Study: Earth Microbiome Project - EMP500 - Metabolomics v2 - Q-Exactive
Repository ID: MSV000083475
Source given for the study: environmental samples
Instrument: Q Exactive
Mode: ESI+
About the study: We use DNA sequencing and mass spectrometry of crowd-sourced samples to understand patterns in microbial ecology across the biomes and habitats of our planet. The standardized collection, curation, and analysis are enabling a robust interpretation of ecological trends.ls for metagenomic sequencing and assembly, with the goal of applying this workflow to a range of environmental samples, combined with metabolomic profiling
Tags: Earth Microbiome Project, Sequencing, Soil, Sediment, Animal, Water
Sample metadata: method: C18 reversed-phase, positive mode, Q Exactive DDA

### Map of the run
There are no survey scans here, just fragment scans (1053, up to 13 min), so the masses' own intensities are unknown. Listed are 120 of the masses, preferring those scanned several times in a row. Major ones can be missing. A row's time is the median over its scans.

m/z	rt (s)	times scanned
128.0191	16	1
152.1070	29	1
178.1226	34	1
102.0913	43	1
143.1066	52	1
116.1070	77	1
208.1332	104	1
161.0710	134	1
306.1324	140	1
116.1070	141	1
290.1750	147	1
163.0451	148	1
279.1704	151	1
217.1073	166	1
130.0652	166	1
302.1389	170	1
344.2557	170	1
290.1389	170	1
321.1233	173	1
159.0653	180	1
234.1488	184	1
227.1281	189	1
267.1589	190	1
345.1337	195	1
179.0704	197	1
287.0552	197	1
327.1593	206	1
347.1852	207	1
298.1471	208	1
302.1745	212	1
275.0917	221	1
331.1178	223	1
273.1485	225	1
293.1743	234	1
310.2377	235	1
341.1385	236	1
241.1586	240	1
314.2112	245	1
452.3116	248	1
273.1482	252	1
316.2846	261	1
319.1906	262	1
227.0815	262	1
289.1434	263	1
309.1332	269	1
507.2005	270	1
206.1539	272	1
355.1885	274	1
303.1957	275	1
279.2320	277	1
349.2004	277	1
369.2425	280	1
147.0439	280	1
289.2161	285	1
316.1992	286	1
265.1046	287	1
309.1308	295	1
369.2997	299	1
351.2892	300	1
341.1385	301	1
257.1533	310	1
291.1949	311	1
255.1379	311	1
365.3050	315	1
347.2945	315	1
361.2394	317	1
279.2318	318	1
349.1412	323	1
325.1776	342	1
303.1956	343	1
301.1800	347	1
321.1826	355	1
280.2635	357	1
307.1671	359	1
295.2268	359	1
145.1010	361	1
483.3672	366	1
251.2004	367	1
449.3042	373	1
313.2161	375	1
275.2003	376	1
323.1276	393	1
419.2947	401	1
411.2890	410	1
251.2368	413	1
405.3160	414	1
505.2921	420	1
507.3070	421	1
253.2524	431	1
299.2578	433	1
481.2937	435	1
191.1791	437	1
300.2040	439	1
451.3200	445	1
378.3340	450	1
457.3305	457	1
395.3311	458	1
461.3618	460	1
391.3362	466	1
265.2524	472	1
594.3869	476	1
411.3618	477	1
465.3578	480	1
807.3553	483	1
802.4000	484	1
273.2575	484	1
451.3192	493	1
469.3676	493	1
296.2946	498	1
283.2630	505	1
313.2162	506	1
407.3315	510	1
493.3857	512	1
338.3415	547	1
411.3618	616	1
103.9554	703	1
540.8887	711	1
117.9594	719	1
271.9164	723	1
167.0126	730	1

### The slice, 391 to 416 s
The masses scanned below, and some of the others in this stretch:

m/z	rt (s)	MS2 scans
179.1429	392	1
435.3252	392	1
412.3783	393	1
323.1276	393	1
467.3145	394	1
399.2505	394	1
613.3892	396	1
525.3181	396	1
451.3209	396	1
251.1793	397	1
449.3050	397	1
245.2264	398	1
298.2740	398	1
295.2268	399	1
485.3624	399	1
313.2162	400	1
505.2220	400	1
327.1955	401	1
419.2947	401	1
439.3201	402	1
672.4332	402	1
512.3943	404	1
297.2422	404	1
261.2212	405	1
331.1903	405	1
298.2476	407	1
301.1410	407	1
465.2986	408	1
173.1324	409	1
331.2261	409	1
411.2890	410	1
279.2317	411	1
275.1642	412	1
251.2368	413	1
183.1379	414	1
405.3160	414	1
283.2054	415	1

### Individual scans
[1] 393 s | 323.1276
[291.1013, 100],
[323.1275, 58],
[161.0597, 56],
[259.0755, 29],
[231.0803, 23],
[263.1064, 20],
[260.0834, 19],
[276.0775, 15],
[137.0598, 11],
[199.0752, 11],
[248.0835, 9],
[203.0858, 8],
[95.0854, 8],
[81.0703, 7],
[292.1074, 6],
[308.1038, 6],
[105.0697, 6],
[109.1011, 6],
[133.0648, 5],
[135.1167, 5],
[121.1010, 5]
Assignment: Ion formula C20H19O4+; adduct and structure open. (p = 1.00).
Assigned peaks: m/z 81.0703 C6H9+; m/z 95.0854 C7H11+; m/z 105.0697 C8H9+; m/z 109.1011 C8H13+; m/z 133.0648 C9H9O+; m/z 137.0598 C8H9O2+; m/z 161.0597 C10H9O2+; m/z 199.0752 C13H11O2+; m/z 203.0858 C16H11+; m/z 231.0803 C17H11O+ (loss of C3H8O3); m/z 259.0755 C18H11O2+; m/z 260.0834 C18H12O2+•; m/z 263.1064 C18H15O2+ (loss of C2H4O2); m/z 276.0775 C18H12O3+•; m/z 291.1013 C19H15O3+ (loss of CH4O); m/z 323.1275 precursor

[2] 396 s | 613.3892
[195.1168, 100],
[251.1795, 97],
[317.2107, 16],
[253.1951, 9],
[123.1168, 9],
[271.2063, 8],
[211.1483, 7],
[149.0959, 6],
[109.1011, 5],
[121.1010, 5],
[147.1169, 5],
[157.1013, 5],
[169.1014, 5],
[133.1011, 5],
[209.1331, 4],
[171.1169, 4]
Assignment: Ranked ion formulas (unconfirmed): C40H53O5+, score 0.69. Top candidate: [M+H]+ of C40H52O5. If C40H53O5+: peaks explained: 317.2107 C20H29O3+, 271.2063 C19H27O+, 253.1951 C19H25+, 251.1795 C19H23+, 211.1483 C16H19+, 209.1331 C16H17+, 195.1168 C15H15+, 171.1169 C13H15+, 169.1014 C13H13+, 157.1013 C12H13+, 149.0959 C10H13O+, 123.1168 C9H15+, 109.1011 C8H13+. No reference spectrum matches.

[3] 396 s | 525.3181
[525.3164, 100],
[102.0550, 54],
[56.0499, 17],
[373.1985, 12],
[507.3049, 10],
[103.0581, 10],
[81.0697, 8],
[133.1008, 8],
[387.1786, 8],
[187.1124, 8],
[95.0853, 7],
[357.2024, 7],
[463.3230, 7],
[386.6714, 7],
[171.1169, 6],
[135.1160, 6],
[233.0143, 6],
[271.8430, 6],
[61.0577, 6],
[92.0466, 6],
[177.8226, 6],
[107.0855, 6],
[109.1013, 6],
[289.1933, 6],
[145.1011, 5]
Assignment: Ion formula C30H46NaO6+; adduct and structure open. A better scan would help confirm this.

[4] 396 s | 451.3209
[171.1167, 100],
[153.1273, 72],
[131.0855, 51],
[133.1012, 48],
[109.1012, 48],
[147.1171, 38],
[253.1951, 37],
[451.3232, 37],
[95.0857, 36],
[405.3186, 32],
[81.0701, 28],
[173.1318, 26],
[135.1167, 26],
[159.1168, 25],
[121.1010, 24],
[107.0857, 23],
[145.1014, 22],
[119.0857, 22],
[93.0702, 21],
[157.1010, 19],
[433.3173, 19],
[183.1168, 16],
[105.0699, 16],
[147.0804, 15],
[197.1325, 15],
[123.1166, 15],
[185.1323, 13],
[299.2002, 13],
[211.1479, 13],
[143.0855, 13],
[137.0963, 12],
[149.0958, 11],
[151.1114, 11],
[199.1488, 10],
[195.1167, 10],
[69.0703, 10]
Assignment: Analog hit: enoxolone | CC1(C(=O)O)CCC2(C)CCC3(C)C(=CC(=O)C4C5(C)CCC(O)C(C)(C)C5CCC43C)C2C1 | [M+H-H2O]+ | delta -2.0157 | -H2. Ion formula C30H43O3+. The scaffold is a hypothesis.
Assigned peaks: m/z 69.0703 C5H9+; m/z 81.0701 C6H9+; m/z 93.0702 C7H9+; m/z 95.0857 C7H11+; m/z 105.0699 C8H9+; m/z 107.0857 C8H11+; m/z 109.1012 C8H13+; m/z 119.0857 C9H11+; m/z 123.1166 C9H15+; m/z 135.1167 C10H15+; m/z 143.0855 C11H11+; m/z 147.0804 C10H11O+; m/z 149.0958 C10H13O+; m/z 157.1010 C12H13+; m/z 171.1167 C13H15+; m/z 173.1318 C13H17+; m/z 183.1168 C14H15+; m/z 185.1323 C14H17+; m/z 197.1325 C15H17+; m/z 199.1488 C15H19+; m/z 451.3232 precursor

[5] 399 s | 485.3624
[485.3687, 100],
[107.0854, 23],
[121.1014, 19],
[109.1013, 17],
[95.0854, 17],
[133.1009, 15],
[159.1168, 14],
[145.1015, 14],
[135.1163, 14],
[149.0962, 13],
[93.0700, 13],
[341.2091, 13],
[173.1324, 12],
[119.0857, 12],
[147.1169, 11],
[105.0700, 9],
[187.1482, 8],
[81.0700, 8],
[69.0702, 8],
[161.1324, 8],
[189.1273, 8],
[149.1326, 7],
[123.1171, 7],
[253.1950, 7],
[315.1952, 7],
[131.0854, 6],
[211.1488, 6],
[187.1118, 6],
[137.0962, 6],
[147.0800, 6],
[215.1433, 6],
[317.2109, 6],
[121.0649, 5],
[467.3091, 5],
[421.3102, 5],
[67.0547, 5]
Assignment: C31H48O4, [M+H]+: COC(=O)C1(C)CCC2(C)CCC3(C)C(=C2C1)CC(=O)C1C2(C)CCC(O)C(C)(C)C2CCC13C or an isomer (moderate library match). Alternative with the same formula: Methyl glycyrrhetinate (COC(=O)C1(C)CCC2(C)CCC3(C)C(=CC(=O)C4C5(C)CCC(O)C(C)(C)C5CCC43C)C2C1).
Assigned peaks: m/z 67.0547 C5H7+; m/z 69.0702 C5H9+; m/z 81.0700 C6H9+; m/z 93.0700 C7H9+; m/z 95.0854 C7H11+; m/z 105.0700 C8H9+; m/z 107.0854 C8H11+; m/z 109.1013 C8H13+; m/z 119.0857 C9H11+; m/z 121.0649 C8H9O+; m/z 123.1171 C9H15+; m/z 135.1163 C10H15+; m/z 149.0962 C10H13O+; m/z 149.1326 C11H17+; m/z 161.1324 C12H17+; m/z 173.1324 C13H17+; m/z 187.1482 C14H19+; m/z 215.1433 C15H19O+; m/z 253.1950 C19H25+

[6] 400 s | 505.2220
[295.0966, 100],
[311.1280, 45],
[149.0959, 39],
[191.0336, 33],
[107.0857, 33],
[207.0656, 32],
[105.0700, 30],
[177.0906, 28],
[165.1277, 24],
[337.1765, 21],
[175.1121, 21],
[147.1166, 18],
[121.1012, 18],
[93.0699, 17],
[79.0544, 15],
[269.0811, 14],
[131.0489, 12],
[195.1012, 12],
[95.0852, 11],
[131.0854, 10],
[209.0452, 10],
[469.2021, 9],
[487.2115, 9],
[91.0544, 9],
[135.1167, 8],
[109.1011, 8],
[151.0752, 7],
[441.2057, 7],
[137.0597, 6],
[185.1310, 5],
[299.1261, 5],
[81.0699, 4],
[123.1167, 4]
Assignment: Best formula C30H32O7 as [M+H]+; not identified further.
Assigned peaks: m/z 79.0544 C6H7+; m/z 81.0699 C6H9+; m/z 91.0544 C7H7+; m/z 93.0699 C7H9+; m/z 95.0852 C7H11+; m/z 105.0700 C8H9+; m/z 107.0857 C8H11+; m/z 109.1011 C8H13+; m/z 123.1167 C9H15+; m/z 131.0489 C9H7O+; m/z 135.1167 C10H15+; m/z 137.0597 C8H9O2+; m/z 149.0959 C10H13O+; m/z 151.0752 C9H11O2+; m/z 165.1277 C11H17O+; m/z 175.1121 C12H15O+; m/z 177.0906 C11H13O2+; m/z 191.0336 C10H7O4+; m/z 195.1012 C11H15O3+; m/z 207.0656 C11H11O4+; m/z 209.0452 C10H9O5+; m/z 269.0811 C16H13O4+; m/z 295.0966 C18H15O4+; m/z 311.1280 C19H19O4+; m/z 441.2057 C29H29O4+ (loss of CH2O2 + H2O); m/z 469.2021 C30H29O5+ (loss of 2 H2O); m/z 487.2115 C30H31O6+ (loss of H2O)

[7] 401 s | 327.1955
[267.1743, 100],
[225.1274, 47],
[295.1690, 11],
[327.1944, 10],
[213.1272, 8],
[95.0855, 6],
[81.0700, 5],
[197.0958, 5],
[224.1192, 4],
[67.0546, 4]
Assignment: Ion formula C21H27O3+; adduct and structure open. (p = 1.00). Class: Prenol lipids.
Assigned peaks: m/z 67.0546 C5H7+; m/z 81.0700 C6H9+; m/z 95.0855 C7H11+; m/z 197.0958 C14H13O+; m/z 213.1272 C15H17O+; m/z 225.1274 C16H17O+; m/z 267.1743 C19H23O+ (loss of C2H4O2); m/z 295.1690 C20H23O2+ (loss of CH4O); m/z 327.1944 precursor

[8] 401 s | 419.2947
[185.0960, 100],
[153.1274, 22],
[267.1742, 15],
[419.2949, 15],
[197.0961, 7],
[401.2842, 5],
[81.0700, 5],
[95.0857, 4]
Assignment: Precursor ion composition C29H39O2+; no structure assigned.
Assigned peaks: m/z 81.0700 C6H9+; m/z 95.0857 C7H11+; m/z 153.1274 C10H17O+; m/z 185.0960 C13H13O+; m/z 197.0961 C14H13O+; m/z 267.1742 C19H23O+; m/z 401.2842 C29H37O+ (loss of H2O); m/z 419.2949 precursor

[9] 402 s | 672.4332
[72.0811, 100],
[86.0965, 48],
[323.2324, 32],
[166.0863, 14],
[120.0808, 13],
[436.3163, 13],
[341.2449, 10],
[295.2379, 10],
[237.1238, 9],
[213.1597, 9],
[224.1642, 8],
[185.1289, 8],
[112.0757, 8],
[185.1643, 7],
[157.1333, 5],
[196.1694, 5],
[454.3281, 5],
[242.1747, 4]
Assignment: Ion C36H58N5O7+, likely [M+H]+ of C36H57N5O7; structure open. (p = 0.99). Class: Peptidomimetics.
Assigned peaks: m/z 72.0811 C4H10N+; m/z 86.0965 C5H12N+; m/z 112.0757 C6H10NO+; m/z 120.0808 C8H10N+; m/z 157.1333 C8H17N2O+; m/z 166.0863 C9H12NO2+; m/z 185.1289 C9H17N2O2+; m/z 185.1643 C10H21N2O+; m/z 196.1694 C12H22NO+; m/z 213.1597 C11H21N2O2+; m/z 224.1642 C13H22NO2+; m/z 237.1238 C12H17N2O3+; m/z 242.1747 C13H24NO3+; m/z 295.2379 C17H31N2O2+; m/z 323.2324 C18H31N2O3+; m/z 436.3163 C24H42N3O4+; m/z 454.3281 C24H44N3O5+

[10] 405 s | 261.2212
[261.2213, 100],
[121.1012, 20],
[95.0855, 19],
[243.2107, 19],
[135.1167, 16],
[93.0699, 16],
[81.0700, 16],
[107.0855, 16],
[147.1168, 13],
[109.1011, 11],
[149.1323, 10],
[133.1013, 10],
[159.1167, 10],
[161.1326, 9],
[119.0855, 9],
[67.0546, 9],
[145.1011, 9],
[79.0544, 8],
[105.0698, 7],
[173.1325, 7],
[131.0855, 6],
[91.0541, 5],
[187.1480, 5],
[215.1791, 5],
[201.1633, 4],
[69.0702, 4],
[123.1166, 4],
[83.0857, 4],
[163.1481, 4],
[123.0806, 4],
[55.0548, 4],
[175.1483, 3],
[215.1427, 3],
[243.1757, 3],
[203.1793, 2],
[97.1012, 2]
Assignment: Ion formula C18H29O+; adduct and structure open. (p = 1.00).
Assigned peaks: m/z 55.0548 C4H7+; m/z 67.0546 C5H7+; m/z 69.0702 C5H9+; m/z 79.0544 C6H7+; m/z 81.0700 C6H9+; m/z 83.0857 C6H11+; m/z 91.0541 C7H7+; m/z 93.0699 C7H9+; m/z 95.0855 C7H11+; m/z 97.1012 C7H13+; m/z 105.0698 C8H9+; m/z 107.0855 C8H11+; m/z 109.1011 C8H13+; m/z 119.0855 C9H11+; m/z 123.0806 C8H11O+; m/z 123.1166 C9H15+; m/z 135.1167 C10H15+; m/z 149.1323 C11H17+; m/z 161.1326 C12H17+; m/z 163.1481 C12H19+ (loss of C6H10O); m/z 173.1325 C13H17+ (loss of C5H12O); m/z 175.1483 C13H19+ (loss of C5H10O); m/z 187.1480 C14H19+ (loss of C4H10O); m/z 201.1633 C15H21+ (loss of C3H8O); m/z 203.1793 C15H23+ (loss of C3H6O); m/z 215.1791 C16H23+ (loss of C2H6O); m/z 243.2107 C18H27+ (loss of H2O); m/z 261.2213 precursor

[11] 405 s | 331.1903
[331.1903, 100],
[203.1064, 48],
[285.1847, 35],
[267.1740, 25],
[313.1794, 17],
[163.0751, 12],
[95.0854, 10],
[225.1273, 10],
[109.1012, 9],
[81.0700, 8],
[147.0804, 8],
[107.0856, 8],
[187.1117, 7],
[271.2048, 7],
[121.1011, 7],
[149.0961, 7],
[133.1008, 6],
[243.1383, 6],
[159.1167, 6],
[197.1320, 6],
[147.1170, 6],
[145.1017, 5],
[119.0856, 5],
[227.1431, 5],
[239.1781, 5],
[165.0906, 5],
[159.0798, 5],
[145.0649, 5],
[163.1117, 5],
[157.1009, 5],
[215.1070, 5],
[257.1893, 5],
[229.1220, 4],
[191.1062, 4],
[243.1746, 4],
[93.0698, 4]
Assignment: Level 3: related to the [M+H-H2O]+ ion of 7-hydroxy-1,4a-dimethyl-9-oxo-7-propan-2-yl-2,3,4,4b,5,6,10,10a-octahydrophenanthrene-1-carboxylic acid, CC(C)C1(O)C=C2C(=O)CC3C(C)(C(=O)O)CCCC3(C)C2CC1, with +O -H2 (+13.9793 Da). That gives C20H27O4+. The link is tentative.
Assigned peaks: m/z 81.0700 C6H9+; m/z 93.0698 C7H9+; m/z 95.0854 C7H11+; m/z 107.0856 C8H11+; m/z 109.1012 C8H13+; m/z 119.0856 C9H11+; m/z 147.0804 C10H11O+; m/z 149.0961 C10H13O+; m/z 159.0798 C11H11O+; m/z 163.0751 C10H11O2+; m/z 163.1117 C11H15O+; m/z 187.1117 C13H15O+; m/z 197.1320 C15H17+; m/z 203.1064 C13H15O2+; m/z 215.1070 C14H15O2+; m/z 225.1273 C16H17O+; m/z 227.1431 C16H19O+; m/z 229.1220 C15H17O2+; m/z 243.1383 C16H19O2+ (loss of C4H8O2); m/z 243.1746 C17H23O+ (loss of C3H4O3); m/z 257.1893 C18H25O+ (loss of C2H2O3); m/z 267.1740 C19H23O+ (loss of CH2O2 + H2O); m/z 285.1847 C19H25O2+ (loss of CH2O2); m/z 313.1794 C20H25O3+ (loss of H2O); m/z 331.1903 precursor

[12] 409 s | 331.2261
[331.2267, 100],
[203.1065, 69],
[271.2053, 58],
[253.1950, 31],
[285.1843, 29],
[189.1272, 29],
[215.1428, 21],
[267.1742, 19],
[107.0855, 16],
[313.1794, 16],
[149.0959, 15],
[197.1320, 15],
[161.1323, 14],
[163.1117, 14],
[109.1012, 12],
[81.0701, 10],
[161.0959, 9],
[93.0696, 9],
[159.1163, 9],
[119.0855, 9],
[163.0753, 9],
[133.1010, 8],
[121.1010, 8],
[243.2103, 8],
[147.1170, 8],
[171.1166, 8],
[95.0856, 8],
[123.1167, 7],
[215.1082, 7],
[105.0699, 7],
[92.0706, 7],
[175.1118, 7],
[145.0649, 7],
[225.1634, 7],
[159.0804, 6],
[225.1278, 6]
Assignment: Ion formula C21H31O3+; adduct and structure open. Another ion of the same compound would help confirm this. (p = 0.95).
Assigned peaks: m/z 81.0701 C6H9+; m/z 93.0696 C7H9+; m/z 95.0856 C7H11+; m/z 105.0699 C8H9+; m/z 107.0855 C8H11+; m/z 109.1012 C8H13+; m/z 119.0855 C9H11+; m/z 123.1167 C9H15+; m/z 145.0649 C10H9O+; m/z 149.0959 C10H13O+; m/z 159.0804 C11H11O+; m/z 161.0959 C11H13O+; m/z 161.1323 C12H17+; m/z 163.0753 C10H11O2+; m/z 163.1117 C11H15O+; m/z 171.1166 C13H15+; m/z 175.1118 C12H15O+; m/z 189.1272 C13H17O+; m/z 197.1320 C15H17+; m/z 203.1065 C13H15O2+; m/z 215.1428 C15H19O+; m/z 225.1634 C17H21+; m/z 243.2103 C18H27+ (loss of C3H4O3); m/z 253.1950 C19H25+ (loss of C2H6O3); m/z 267.1742 C19H23O+; m/z 271.2053 C19H27O+ (loss of C2H4O2); m/z 285.1843 C19H25O2+ (loss of C2H6O); m/z 331.2267 precursor

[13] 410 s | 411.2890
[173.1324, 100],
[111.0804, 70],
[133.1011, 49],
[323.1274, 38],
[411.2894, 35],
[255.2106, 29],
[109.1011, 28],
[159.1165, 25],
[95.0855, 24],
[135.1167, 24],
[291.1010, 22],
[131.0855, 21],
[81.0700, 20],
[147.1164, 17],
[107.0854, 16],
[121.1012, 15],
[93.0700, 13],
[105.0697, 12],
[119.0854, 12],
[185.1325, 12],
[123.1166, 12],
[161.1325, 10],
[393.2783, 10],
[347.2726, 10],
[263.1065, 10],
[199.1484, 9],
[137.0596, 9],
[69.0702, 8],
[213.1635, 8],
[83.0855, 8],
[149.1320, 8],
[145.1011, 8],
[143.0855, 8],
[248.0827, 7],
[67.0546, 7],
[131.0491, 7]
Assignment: Ion formula C27H39O3+; adduct and structure open. (p = 1.00).
Assigned peaks: m/z 67.0546 C5H7+; m/z 69.0702 C5H9+; m/z 81.0700 C6H9+; m/z 83.0855 C6H11+; m/z 93.0700 C7H9+; m/z 95.0855 C7H11+; m/z 105.0697 C8H9+; m/z 107.0854 C8H11+; m/z 109.1011 C8H13+; m/z 111.0804 C7H11O+; m/z 119.0854 C9H11+; m/z 123.1166 C9H15+; m/z 131.0491 C9H7O+; m/z 135.1167 C10H15+; m/z 137.0596 C8H9O2+; m/z 143.0855 C11H11+; m/z 149.1320 C11H17+; m/z 161.1325 C12H17+; m/z 173.1324 C13H17+; m/z 185.1325 C14H17+; m/z 199.1484 C15H19+; m/z 213.1635 C16H21+; m/z 255.2106 C19H27+; m/z 347.2726 C26H35+ (loss of CH2O2 + H2O); m/z 393.2783 C27H37O2+ (loss of H2O); m/z 411.2894 precursor

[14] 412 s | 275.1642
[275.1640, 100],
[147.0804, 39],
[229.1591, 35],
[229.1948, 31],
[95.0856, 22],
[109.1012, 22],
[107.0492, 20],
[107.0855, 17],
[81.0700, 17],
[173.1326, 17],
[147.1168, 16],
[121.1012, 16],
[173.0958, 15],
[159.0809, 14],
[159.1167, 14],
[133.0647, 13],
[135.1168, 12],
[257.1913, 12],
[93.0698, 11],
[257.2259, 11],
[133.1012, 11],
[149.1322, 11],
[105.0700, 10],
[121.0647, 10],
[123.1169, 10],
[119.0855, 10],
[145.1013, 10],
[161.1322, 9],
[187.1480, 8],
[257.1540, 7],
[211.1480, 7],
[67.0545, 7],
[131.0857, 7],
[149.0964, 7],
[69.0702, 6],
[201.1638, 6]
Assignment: Tentatively Podocarpic acid, CC1(C(=O)O)CCCC2(C)c3cc(O)ccc3CCC12 or a related isomer (C17H22O3, [M+H]+). (p = 0.51).
Ranked candidates for C17H22O3 [M+H]+: Podocarpic acid, CC1(C(=O)O)CCCC2(C)c3cc(O)ccc3CCC12: 33%; 13-Hydroxy-8,11,13-podocarpatrien-18-oic acid, CC1(C(=O)O)CCCC2(C)c3ccc(O)cc3CCC12: 16%; not listed: 51%
Assigned peaks: m/z 67.0545 C5H7+; m/z 69.0702 C5H9+; m/z 81.0700 C6H9+; m/z 93.0698 C7H9+; m/z 95.0856 C7H11+; m/z 105.0700 C8H9+; m/z 107.0492 C7H7O+; m/z 107.0855 C8H11+; m/z 109.1012 C8H13+; m/z 119.0855 C9H11+; m/z 121.0647 C8H9O+; m/z 123.1169 C9H15+; m/z 133.0647 C9H9O+; m/z 135.1168 C10H15+; m/z 147.0804 C10H11O+; m/z 149.0964 C10H13O+; m/z 149.1322 C11H17+; m/z 159.0809 C11H11O+; m/z 161.1322 C12H17+; m/z 173.0958 C12H13O+; m/z 173.1326 C13H17+; m/z 187.1480 C14H19+ (loss of C3H4O3); m/z 201.1638 C15H21+ (loss of C2H2O3); m/z 211.1480 C16H19+ (loss of CH2O2 + H2O); m/z 229.1591 C16H21O+ (loss of CH2O2); m/z 257.1540 C17H21O2+ (loss of H2O); m/z 275.1640 precursor

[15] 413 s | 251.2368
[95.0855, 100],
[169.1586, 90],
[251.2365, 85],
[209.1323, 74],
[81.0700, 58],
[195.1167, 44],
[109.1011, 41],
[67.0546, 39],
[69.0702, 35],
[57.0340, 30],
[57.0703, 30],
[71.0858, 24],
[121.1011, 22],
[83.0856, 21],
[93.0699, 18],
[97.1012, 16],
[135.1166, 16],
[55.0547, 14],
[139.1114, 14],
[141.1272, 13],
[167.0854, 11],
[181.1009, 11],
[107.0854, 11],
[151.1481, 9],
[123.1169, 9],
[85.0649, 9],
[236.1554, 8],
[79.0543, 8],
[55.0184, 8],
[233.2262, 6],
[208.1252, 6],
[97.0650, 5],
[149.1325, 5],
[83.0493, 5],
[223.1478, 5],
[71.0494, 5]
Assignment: Ion C17H31O+, likely [M+H]+ of C17H30O; structure open. (p = 0.83). Class: Organooxygen compounds.
Ranked candidates for C17H30O [M+H]+: CCCCCCCCC(=O)C=CC1CCCCC1 (in silico): 11%; not listed: 89%
Assigned peaks: m/z 55.0184 C3H3O+; m/z 55.0547 C4H7+; m/z 57.0340 C3H5O+; m/z 57.0703 C4H9+; m/z 67.0546 C5H7+; m/z 69.0702 C5H9+; m/z 71.0494 C4H7O+; m/z 71.0858 C5H11+; m/z 79.0543 C6H7+; m/z 81.0700 C6H9+; m/z 83.0493 C5H7O+; m/z 83.0856 C6H11+; m/z 85.0649 C5H9O+; m/z 93.0699 C7H9+; m/z 95.0855 C7H11+; m/z 97.0650 C6H9O+; m/z 97.1012 C7H13+; m/z 107.0854 C8H11+; m/z 109.1011 C8H13+; m/z 123.1169 C9H15+; m/z 135.1166 C10H15+; m/z 139.1114 C9H15O+; m/z 141.1272 C9H17O+; m/z 149.1325 C11H17+; m/z 151.1481 C11H19+; m/z 169.1586 C11H21O+ (loss of C6H10); m/z 233.2262 C17H29+ (loss of H2O); m/z 251.2365 precursor

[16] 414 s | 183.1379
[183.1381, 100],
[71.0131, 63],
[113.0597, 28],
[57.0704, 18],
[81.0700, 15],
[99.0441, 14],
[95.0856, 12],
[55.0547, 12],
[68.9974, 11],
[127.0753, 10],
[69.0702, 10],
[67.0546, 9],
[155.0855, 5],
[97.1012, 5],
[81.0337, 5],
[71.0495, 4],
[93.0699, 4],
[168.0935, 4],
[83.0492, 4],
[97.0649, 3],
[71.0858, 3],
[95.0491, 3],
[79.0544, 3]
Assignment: Ion C11H19O2+, likely [M+H]+ of C11H18O2; structure open. (p = 0.96).
Ranked candidates for C11H18O2 [M+H]+: 2-hexyl-2,3-dihydropyran-4-one, CCCCCCC1CC(=O)C=CO1: 18%; 4-hexyl-3-hydroxycyclopent-2-en-1-one, CCCCCCC1CC(=O)C=C1O: 4%; 3-methyl-2-pentyl-2,3-dihydropyran-4-one, CCCCCC1OC=CC(=O)C1C: 4%; 2-methyl-2-pentyl-3H-pyran-4-one, CCCCCC1(C)CC(=O)C=CO1: 4%; not listed: 70%
Assigned peaks: m/z 55.0547 C4H7+; m/z 57.0704 C4H9+; m/z 67.0546 C5H7+; m/z 68.9974 C3HO2+; m/z 69.0702 C5H9+; m/z 71.0131 C3H3O2+; m/z 71.0495 C4H7O+; m/z 71.0858 C5H11+; m/z 79.0544 C6H7+; m/z 81.0337 C5H5O+; m/z 81.0700 C6H9+; m/z 83.0492 C5H7O+; m/z 93.0699 C7H9+ (loss of C4H10O2); m/z 95.0491 C6H7O+ (loss of C5H12O); m/z 95.0856 C7H11+ (loss of C4H8O2); m/z 97.0649 C6H9O+ (loss of C5H10O); m/z 97.1012 C7H13+ (loss of C4H6O2); m/z 99.0441 C5H7O2+ (loss of C6H12); m/z 113.0597 C6H9O2+ (loss of C5H10); m/z 127.0753 C7H11O2+ (loss of C4H8); m/z 183.1381 precursor

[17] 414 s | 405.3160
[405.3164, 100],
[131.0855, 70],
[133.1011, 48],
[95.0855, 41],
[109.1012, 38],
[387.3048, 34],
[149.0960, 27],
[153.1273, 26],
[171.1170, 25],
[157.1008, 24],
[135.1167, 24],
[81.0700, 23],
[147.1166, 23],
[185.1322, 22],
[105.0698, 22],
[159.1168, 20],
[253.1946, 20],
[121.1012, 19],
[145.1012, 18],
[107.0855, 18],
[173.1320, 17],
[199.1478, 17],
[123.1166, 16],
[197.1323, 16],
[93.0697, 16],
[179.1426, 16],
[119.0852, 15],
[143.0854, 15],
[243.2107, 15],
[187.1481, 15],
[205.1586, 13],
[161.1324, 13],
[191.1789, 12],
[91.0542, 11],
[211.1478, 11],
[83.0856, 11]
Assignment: Ion formula C29H41O+; adduct and structure open. (p = 0.93).
Assigned peaks: m/z 81.0700 C6H9+; m/z 83.0856 C6H11+; m/z 91.0542 C7H7+; m/z 93.0697 C7H9+; m/z 95.0855 C7H11+; m/z 105.0698 C8H9+; m/z 107.0855 C8H11+; m/z 109.1012 C8H13+; m/z 119.0852 C9H11+; m/z 123.1166 C9H15+; m/z 135.1167 C10H15+; m/z 143.0854 C11H11+; m/z 149.0960 C10H13O+; m/z 153.1273 C10H17O+; m/z 157.1008 C12H13+; m/z 161.1324 C12H17+; m/z 171.1170 C13H15+; m/z 173.1320 C13H17+; m/z 179.1426 C12H19O+; m/z 185.1322 C14H17+; m/z 187.1481 C14H19+; m/z 191.1789 C14H23+; m/z 197.1323 C15H17+; m/z 199.1478 C15H19+; m/z 205.1586 C14H21O+; m/z 211.1478 C16H19+; m/z 243.2107 C18H27+; m/z 253.1946 C19H25+; m/z 387.3048 C29H39+ (loss of H2O); m/z 405.3164 precursor

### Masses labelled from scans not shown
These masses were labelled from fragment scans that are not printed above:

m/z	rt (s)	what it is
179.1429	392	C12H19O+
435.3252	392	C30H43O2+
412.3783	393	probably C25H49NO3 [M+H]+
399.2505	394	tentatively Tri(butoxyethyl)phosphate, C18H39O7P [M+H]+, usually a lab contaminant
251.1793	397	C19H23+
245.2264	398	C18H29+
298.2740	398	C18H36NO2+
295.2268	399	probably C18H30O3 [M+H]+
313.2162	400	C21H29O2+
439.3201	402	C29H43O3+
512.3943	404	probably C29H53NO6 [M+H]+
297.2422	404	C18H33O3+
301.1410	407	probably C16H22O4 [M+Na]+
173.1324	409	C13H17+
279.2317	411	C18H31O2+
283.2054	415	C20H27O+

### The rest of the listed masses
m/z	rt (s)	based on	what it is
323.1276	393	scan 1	C20H19O4+
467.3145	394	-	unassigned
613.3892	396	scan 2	unassigned
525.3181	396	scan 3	probably C30H46NaO6+
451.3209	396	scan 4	C30H43O3+
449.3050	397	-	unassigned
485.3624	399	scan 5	tentatively COC(=O)C1(C)CCC2(C)CCC3(C)C(=C2C1)CC(=O)C1C2(C)CCC(O)C(C)(C)C2CCC13C or an isomer, C31H48O4 [M+H]+
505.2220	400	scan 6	probably C30H32O7 [M+H]+
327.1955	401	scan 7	C21H27O3+
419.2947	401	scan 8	C29H39O2+
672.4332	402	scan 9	probably C36H57N5O7 [M+H]+
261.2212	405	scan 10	C18H29O+
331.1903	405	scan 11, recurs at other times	C20H27O4+ (perhaps background, or a peak's tail)
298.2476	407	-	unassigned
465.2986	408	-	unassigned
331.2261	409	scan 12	probably C21H31O3+
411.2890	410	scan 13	C27H39O3+
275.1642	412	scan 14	tentatively Podocarpic acid or an isomer, C17H22O3 [M+H]+
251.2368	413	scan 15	probably C17H30O [M+H]+
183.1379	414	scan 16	probably C11H18O2 [M+H]+
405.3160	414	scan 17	C29H41O+